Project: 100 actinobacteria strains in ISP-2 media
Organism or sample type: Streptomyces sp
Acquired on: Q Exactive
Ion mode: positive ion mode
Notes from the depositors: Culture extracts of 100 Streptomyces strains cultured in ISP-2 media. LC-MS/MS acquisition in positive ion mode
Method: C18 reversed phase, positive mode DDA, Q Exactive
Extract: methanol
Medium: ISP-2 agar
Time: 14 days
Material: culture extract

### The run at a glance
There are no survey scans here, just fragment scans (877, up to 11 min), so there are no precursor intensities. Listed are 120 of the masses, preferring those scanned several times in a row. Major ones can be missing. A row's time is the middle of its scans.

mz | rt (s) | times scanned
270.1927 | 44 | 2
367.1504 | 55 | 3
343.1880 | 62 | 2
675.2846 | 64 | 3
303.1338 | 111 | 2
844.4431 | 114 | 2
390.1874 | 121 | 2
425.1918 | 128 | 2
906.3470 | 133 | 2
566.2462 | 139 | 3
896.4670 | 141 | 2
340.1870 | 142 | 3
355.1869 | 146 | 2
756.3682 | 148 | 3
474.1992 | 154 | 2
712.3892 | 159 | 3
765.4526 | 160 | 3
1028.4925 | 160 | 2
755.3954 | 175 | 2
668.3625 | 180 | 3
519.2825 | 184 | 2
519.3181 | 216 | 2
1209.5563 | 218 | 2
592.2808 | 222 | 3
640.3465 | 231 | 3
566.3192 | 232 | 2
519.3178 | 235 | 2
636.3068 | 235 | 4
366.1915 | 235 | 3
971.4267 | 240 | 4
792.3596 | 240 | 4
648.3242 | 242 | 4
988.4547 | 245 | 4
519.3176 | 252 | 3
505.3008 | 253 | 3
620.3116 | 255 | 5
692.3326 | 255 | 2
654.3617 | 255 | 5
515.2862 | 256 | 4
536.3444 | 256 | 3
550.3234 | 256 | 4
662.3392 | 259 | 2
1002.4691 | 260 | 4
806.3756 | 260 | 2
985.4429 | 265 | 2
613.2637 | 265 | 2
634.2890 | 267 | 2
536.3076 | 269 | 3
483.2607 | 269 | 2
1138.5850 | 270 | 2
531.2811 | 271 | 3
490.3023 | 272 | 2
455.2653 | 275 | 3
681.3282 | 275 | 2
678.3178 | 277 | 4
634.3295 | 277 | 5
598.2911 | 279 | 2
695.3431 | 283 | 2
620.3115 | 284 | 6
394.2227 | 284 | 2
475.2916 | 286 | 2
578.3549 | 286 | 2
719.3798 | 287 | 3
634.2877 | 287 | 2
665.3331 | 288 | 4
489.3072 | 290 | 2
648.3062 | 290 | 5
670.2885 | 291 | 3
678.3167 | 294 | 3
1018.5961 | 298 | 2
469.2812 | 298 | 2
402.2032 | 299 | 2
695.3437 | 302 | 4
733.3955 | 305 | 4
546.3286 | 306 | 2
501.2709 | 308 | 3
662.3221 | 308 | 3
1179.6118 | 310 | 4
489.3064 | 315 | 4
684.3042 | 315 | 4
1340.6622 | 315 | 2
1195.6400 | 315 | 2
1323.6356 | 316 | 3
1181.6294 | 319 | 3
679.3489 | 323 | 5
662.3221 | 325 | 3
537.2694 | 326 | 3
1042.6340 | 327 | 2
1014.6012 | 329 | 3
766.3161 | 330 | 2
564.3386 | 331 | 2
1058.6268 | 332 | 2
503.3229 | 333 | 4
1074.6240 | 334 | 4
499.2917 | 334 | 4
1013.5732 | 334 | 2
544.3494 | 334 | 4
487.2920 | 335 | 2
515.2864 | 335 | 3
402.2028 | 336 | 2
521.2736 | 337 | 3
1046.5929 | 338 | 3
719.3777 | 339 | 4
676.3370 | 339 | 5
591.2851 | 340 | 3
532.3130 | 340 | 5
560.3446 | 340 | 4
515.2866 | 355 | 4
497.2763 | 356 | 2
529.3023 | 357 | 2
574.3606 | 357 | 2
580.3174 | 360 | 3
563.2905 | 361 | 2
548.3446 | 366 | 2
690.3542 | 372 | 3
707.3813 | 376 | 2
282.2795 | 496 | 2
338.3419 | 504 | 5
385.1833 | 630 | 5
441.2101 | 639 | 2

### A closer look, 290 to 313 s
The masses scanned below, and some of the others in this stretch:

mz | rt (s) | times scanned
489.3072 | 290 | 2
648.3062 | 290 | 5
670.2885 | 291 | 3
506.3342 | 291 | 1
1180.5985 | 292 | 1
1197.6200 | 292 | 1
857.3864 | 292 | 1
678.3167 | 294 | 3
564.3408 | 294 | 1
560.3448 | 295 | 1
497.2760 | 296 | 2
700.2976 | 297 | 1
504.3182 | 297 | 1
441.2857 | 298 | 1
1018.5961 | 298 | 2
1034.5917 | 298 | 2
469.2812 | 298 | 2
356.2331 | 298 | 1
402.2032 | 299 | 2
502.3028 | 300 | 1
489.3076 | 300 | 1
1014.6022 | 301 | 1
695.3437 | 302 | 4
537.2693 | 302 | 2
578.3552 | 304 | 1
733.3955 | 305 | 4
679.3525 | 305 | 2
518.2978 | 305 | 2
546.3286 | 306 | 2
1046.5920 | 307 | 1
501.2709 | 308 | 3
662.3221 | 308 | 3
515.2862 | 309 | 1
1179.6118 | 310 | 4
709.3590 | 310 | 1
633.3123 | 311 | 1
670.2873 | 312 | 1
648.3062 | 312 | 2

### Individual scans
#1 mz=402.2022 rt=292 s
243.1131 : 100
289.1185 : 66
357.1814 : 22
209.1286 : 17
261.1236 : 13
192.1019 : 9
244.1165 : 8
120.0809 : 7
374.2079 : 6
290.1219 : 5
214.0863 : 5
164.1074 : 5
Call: Assigned product ions: 357.1814 C20H25N2O4+, 289.1185 C15H17N2O4+, 243.1131 C14H15N2O2+, 209.1286 C11H17N2O2+. Ion formula C21H28N3O5+; adduct and structure open. (p = 0.98) Class: Carboxylic acids and derivatives.

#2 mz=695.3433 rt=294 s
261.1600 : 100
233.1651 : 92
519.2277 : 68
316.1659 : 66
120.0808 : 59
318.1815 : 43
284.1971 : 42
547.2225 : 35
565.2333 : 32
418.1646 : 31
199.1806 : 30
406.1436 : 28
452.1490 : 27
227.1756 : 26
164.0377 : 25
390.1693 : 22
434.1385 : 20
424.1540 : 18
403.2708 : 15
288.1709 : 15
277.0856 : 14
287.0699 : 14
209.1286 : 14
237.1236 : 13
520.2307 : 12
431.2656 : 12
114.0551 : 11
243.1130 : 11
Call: Assigned ions: 519.2277 C25H35N4O6S+, 261.1600 C15H21N2O2+, 233.1651 C14H21N2O+. C32H51N6O9S+; most likely C32H47N5O9S as [M+NH4]+. No structure assigned. (p = 0.95)

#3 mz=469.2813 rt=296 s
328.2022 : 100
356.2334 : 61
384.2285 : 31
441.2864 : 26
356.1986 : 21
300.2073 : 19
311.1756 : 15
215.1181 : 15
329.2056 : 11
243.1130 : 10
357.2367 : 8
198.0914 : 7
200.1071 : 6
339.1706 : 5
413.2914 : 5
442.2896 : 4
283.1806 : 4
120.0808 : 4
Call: Assigned ions: 441.2864 C25H37N4O3+, 384.2285 C22H30N3O3+, 356.2334 C21H30N3O2+, 328.2022 C19H26N3O2+. C26H37N4O4+; most likely C26H36N4O4 as [M+H]+. No structure assigned. (p = 0.98) Class: Carboxylic acids and derivatives.

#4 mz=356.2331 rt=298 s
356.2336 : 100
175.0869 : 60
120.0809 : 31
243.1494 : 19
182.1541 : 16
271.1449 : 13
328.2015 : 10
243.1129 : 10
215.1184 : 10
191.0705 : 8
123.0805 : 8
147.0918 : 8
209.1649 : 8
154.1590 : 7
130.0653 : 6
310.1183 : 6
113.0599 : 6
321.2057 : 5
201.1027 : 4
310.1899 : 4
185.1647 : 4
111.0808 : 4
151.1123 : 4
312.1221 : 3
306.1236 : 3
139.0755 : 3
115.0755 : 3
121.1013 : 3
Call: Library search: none. Tentative formulas, best first: C21H30N3O2+, score 0.48. Precursor loses C2H4 to 328.2015. Small ions: 154.1590 C10H20N+, 147.0918 C9H11N2+, 130.0653 C9H8N+, 123.0805 C8H11O+, 113.0599 C6H9O2+.

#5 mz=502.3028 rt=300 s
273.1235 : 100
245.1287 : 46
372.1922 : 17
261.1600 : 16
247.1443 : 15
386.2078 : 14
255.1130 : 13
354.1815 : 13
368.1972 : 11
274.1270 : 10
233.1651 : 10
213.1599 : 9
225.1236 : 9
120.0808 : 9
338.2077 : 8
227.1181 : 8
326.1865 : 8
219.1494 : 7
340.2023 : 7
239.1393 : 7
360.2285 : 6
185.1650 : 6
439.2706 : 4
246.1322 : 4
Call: Assigned product ions: 372.1922 C20H26N3O4+, 273.1235 C15H17N2O3+, 245.1287 C14H17N2O2+. C26H40N5O5+; most likely C26H36N4O5 as [M+NH4]+. No structure assigned. (p = 0.95)

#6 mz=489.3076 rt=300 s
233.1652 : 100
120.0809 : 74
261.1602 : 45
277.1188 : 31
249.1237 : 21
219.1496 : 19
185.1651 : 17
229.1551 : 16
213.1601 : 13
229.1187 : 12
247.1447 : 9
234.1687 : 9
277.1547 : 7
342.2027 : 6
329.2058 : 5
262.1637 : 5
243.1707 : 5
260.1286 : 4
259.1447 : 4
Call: Peaks explained: 277.1188 C14H17N2O4+, 261.1602 C15H21N2O2+, 249.1237 C13H17N2O3+, 233.1652 C14H21N2O+. C26H41N4O5+; most likely C26H40N4O5 as [M+H]+. No structure assigned. (p = 0.85) Class: Polypeptides.

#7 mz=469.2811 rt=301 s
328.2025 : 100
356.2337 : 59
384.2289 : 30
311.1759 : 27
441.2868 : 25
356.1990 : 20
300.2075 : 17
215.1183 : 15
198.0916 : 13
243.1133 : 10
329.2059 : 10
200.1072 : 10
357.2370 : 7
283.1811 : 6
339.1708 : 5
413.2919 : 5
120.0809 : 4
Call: Peaks explained: 384.2289 C22H30N3O3+, 356.2337 C21H30N3O2+, 328.2025 C19H26N3O2+, 311.1759 C19H23N2O2+. C26H37N4O4+; most likely C26H36N4O4 as [M+H]+. No structure assigned. (p = 0.98) Class: Carboxylic acids and derivatives.

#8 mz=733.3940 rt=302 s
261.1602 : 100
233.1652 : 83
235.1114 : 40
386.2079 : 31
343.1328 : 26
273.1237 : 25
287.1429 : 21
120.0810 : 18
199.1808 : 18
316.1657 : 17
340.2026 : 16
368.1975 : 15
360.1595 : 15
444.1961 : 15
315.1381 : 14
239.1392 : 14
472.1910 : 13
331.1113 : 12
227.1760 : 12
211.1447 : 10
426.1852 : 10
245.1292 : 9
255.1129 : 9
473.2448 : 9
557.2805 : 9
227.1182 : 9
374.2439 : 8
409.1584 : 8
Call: Peaks explained: 261.1602 C15H21N2O2+, 233.1652 C14H21N2O+. C36H57N6O8S+; most likely C36H56N6O8S as [M+H]+. No structure assigned. (p = 0.84)

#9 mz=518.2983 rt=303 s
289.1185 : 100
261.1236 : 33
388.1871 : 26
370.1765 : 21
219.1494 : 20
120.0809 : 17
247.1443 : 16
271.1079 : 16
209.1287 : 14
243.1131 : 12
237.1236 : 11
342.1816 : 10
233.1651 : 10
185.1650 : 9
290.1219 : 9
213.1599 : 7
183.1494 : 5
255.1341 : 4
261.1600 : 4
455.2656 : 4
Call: Fragments: 388.1871 C20H26N3O5+, 370.1765 C20H24N3O4+, 289.1185 C15H17N2O4+, 261.1236 C14H17N2O3+. Best ion formula, uncertain: C26H40N5O6+. (p = 0.56)

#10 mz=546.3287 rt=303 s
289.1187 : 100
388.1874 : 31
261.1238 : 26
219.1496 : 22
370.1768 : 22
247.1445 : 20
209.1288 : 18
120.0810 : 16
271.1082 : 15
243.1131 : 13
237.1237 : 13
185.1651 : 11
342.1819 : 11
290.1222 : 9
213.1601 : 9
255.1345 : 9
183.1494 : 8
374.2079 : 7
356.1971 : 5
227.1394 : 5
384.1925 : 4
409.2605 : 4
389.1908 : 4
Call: Assigned product ions: 388.1874 C20H26N3O5+, 289.1187 C15H17N2O4+, 261.1238 C14H17N2O3+, 219.1496 C13H19N2O+. Best ion formula, uncertain: C28H44N5O6+. (p = 0.82)

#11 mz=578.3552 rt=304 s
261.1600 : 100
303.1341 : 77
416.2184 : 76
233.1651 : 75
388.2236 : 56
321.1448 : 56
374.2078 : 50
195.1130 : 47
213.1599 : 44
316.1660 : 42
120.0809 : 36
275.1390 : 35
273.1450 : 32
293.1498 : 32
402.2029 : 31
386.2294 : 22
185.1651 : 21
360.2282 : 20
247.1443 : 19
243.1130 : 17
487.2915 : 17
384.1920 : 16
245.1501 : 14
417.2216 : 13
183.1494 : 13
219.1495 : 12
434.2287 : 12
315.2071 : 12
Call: Best ion formula, uncertain: C29H48N5O7+. (p = 0.86).
Structure candidates for C29H47N5O7 [M+H]+, most likely first:
  CCC(C)C(NC(=O)C(CO)NC(=O)C(NC(=O)C(NC(=O)C(N)Cc1ccccc1)C(C)CC)C(C)C)C(=O)O: 0.13
  not listed: 0.87

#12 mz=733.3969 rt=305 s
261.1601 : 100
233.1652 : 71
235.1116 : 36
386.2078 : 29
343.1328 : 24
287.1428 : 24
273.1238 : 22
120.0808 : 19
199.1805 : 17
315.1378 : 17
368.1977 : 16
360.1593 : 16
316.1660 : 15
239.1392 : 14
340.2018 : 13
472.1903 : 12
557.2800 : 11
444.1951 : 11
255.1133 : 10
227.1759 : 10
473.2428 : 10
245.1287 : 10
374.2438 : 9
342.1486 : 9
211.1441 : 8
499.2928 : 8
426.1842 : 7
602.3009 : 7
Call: Assigned ions: 557.2800 C29H41N4O5S+, 472.1903 C24H30N3O5S+, 261.1601 C15H21N2O2+, 239.1392 C12H19N2O3+, 233.1652 C14H21N2O+, 199.1805 C11H23N2O+. C36H57N6O8S+; most likely C36H56N6O8S as [M+H]+. No structure assigned. (p = 0.84)

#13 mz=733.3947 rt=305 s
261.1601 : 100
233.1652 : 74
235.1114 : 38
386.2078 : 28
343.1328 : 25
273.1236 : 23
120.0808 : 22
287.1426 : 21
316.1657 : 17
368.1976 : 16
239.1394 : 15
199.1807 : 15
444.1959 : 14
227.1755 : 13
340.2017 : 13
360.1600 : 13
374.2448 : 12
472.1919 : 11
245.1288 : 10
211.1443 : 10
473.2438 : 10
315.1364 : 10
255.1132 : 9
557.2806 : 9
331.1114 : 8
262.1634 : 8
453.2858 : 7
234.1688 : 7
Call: Peaks explained: 261.1601 C15H21N2O2+, 239.1394 C12H19N2O3+, 233.1652 C14H21N2O+. C36H57N6O8S+; most likely C36H56N6O8S as [M+H]+. No structure assigned. (p = 0.84)

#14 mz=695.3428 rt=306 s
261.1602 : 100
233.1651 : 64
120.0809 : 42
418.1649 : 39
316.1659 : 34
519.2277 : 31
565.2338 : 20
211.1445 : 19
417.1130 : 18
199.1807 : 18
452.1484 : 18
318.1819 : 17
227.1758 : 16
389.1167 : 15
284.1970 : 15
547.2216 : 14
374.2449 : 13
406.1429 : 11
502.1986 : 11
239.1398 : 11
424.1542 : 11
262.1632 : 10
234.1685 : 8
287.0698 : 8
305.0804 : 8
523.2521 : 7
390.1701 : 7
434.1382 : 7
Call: Assigned product ions: 519.2277 C25H35N4O6S+, 418.1649 C17H28N3O7S+, 417.1130 C20H21N2O6S+, 261.1602 C15H21N2O2+, 233.1651 C14H21N2O+, 211.1445 C11H19N2O2+. C32H51N6O9S+; most likely C32H47N5O9S as [M+NH4]+. No structure assigned. (p = 0.93)

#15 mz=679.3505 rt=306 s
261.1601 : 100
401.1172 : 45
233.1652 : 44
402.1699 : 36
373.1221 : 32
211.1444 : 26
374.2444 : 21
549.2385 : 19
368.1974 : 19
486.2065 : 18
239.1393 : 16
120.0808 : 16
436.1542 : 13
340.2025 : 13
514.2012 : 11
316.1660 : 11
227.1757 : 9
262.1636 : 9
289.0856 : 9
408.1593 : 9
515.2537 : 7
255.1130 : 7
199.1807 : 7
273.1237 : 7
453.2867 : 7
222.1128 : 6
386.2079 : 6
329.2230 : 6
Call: Fragments: 402.1699 C17H28N3O6S+, 401.1172 C20H21N2O5S+, 261.1601 C15H21N2O2+, 233.1652 C14H21N2O+. Best ion formula, uncertain: C32H51N6O8S+. (p = 0.64)

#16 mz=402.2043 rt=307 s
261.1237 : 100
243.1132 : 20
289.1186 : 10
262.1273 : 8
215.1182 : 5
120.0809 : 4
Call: Fragments: 289.1186 C15H17N2O4+, 261.1237 C14H17N2O3+, 243.1132 C14H15N2O2+. Best ion formula, uncertain: C21H28N3O5+. (p = 0.56)

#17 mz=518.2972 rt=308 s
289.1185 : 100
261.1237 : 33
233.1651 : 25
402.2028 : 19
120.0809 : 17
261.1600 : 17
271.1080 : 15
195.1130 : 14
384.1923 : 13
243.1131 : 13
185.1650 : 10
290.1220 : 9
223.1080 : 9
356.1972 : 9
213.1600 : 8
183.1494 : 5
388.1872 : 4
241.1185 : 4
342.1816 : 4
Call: Fragment formulas: 402.2028 C21H28N3O5+, 289.1185 C15H17N2O4+, 271.1080 C15H15N2O3+, 261.1600 C15H21N2O2+, 261.1237 C14H17N2O3+, 233.1651 C14H21N2O+. Best ion formula, uncertain: C26H40N5O6+. (p = 0.56)

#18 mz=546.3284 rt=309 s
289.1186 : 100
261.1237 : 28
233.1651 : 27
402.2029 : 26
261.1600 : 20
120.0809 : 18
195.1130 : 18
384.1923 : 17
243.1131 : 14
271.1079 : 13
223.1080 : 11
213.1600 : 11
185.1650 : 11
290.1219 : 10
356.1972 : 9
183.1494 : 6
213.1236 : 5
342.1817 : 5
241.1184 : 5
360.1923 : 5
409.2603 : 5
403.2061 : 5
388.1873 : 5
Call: Fragments: 289.1186 C15H17N2O4+, 261.1237 C14H17N2O3+. Best ion formula, uncertain: C28H44N5O6+. (p = 0.82)

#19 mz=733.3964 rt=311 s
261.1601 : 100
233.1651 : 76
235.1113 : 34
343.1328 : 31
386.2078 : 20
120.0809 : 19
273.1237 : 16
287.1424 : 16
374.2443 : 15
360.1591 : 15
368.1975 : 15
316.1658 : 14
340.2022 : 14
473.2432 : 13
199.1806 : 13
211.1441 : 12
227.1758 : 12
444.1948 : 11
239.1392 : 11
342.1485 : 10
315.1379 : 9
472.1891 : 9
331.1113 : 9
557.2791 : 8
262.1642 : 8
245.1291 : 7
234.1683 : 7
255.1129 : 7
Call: Assigned product ions: 374.2443 C21H32N3O3+, 261.1601 C15H21N2O2+, 233.1651 C14H21N2O+. C36H57N6O8S+; most likely C36H56N6O8S as [M+H]+. No structure assigned. (p = 0.84)

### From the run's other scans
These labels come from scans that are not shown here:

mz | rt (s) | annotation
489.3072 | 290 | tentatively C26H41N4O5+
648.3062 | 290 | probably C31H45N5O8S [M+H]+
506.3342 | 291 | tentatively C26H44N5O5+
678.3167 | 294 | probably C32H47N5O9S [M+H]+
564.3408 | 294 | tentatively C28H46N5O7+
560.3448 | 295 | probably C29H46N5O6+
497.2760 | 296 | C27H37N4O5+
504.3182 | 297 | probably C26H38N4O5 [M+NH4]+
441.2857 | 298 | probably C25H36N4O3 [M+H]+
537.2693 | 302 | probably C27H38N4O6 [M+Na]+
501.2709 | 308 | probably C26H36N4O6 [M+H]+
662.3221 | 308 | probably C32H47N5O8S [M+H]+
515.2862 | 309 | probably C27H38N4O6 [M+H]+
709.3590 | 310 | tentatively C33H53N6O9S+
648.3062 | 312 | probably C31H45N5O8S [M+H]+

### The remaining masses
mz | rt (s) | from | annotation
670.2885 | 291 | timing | probably [M+Na]+ of the molecule that gives 648.3062 (C31H45N5O8S)
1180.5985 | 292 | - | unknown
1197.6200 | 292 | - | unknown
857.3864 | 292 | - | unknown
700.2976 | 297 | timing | probably [M+Na]+ of the molecule that gives 678.3167 (C32H47N5O9S)
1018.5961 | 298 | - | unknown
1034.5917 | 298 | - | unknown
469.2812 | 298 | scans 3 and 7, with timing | probably [M+H-H2O]+ of the molecule that gives 504.3182 (C26H38N4O5)
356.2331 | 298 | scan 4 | unknown
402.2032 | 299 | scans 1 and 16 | C21H28N3O5+
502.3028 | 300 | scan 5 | probably C26H36N4O5 [M+NH4]+
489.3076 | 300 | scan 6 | probably C26H40N4O5 [M+H]+
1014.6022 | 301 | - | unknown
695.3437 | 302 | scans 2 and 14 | probably C32H47N5O9S [M+NH4]+
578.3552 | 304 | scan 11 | tentatively C29H48N5O7+
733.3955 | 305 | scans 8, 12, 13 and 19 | probably C36H56N6O8S [M+H]+
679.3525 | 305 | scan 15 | tentatively C32H51N6O8S+
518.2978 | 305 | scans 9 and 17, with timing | probably [M+NH4]+ of the molecule that gives 501.2709 (C26H36N4O6)
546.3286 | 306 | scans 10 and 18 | tentatively C28H44N5O6+
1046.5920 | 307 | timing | probably [2M+NH4]+ of the molecule that gives 515.2862 (C27H38N4O6)
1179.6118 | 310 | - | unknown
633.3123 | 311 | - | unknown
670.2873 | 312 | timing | probably [M+Na]+ of the molecule that gives 648.3062 (C31H45N5O8S)

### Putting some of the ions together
- At 290 s, 2 masses probably come from one molecule, C31H45N5O8S: 648.3062 [M+H]+ and 670.2885 [M+Na]+.
- At 294 s, 2 masses probably come from one molecule, C32H47N5O9S: 678.3167 [M+H]+ and 700.2976 [M+Na]+.
- At 297 s, 2 masses probably come from one molecule, C26H38N4O5: 504.3182 [M+NH4]+ and 469.2812 [M+H-H2O]+.
- At 308 s, 2 masses probably come from one molecule, C26H36N4O6: 501.2709 [M+H]+ and 518.2978 [M+NH4]+.
- At 309 s, 2 masses probably come from one molecule, C27H38N4O6: 515.2862 [M+H]+ and 1046.5920 [2M+NH4]+.
- At 312 s, 2 masses probably come from one molecule, C31H45N5O8S: 648.3062 [M+H]+ and 670.2873 [M+Na]+.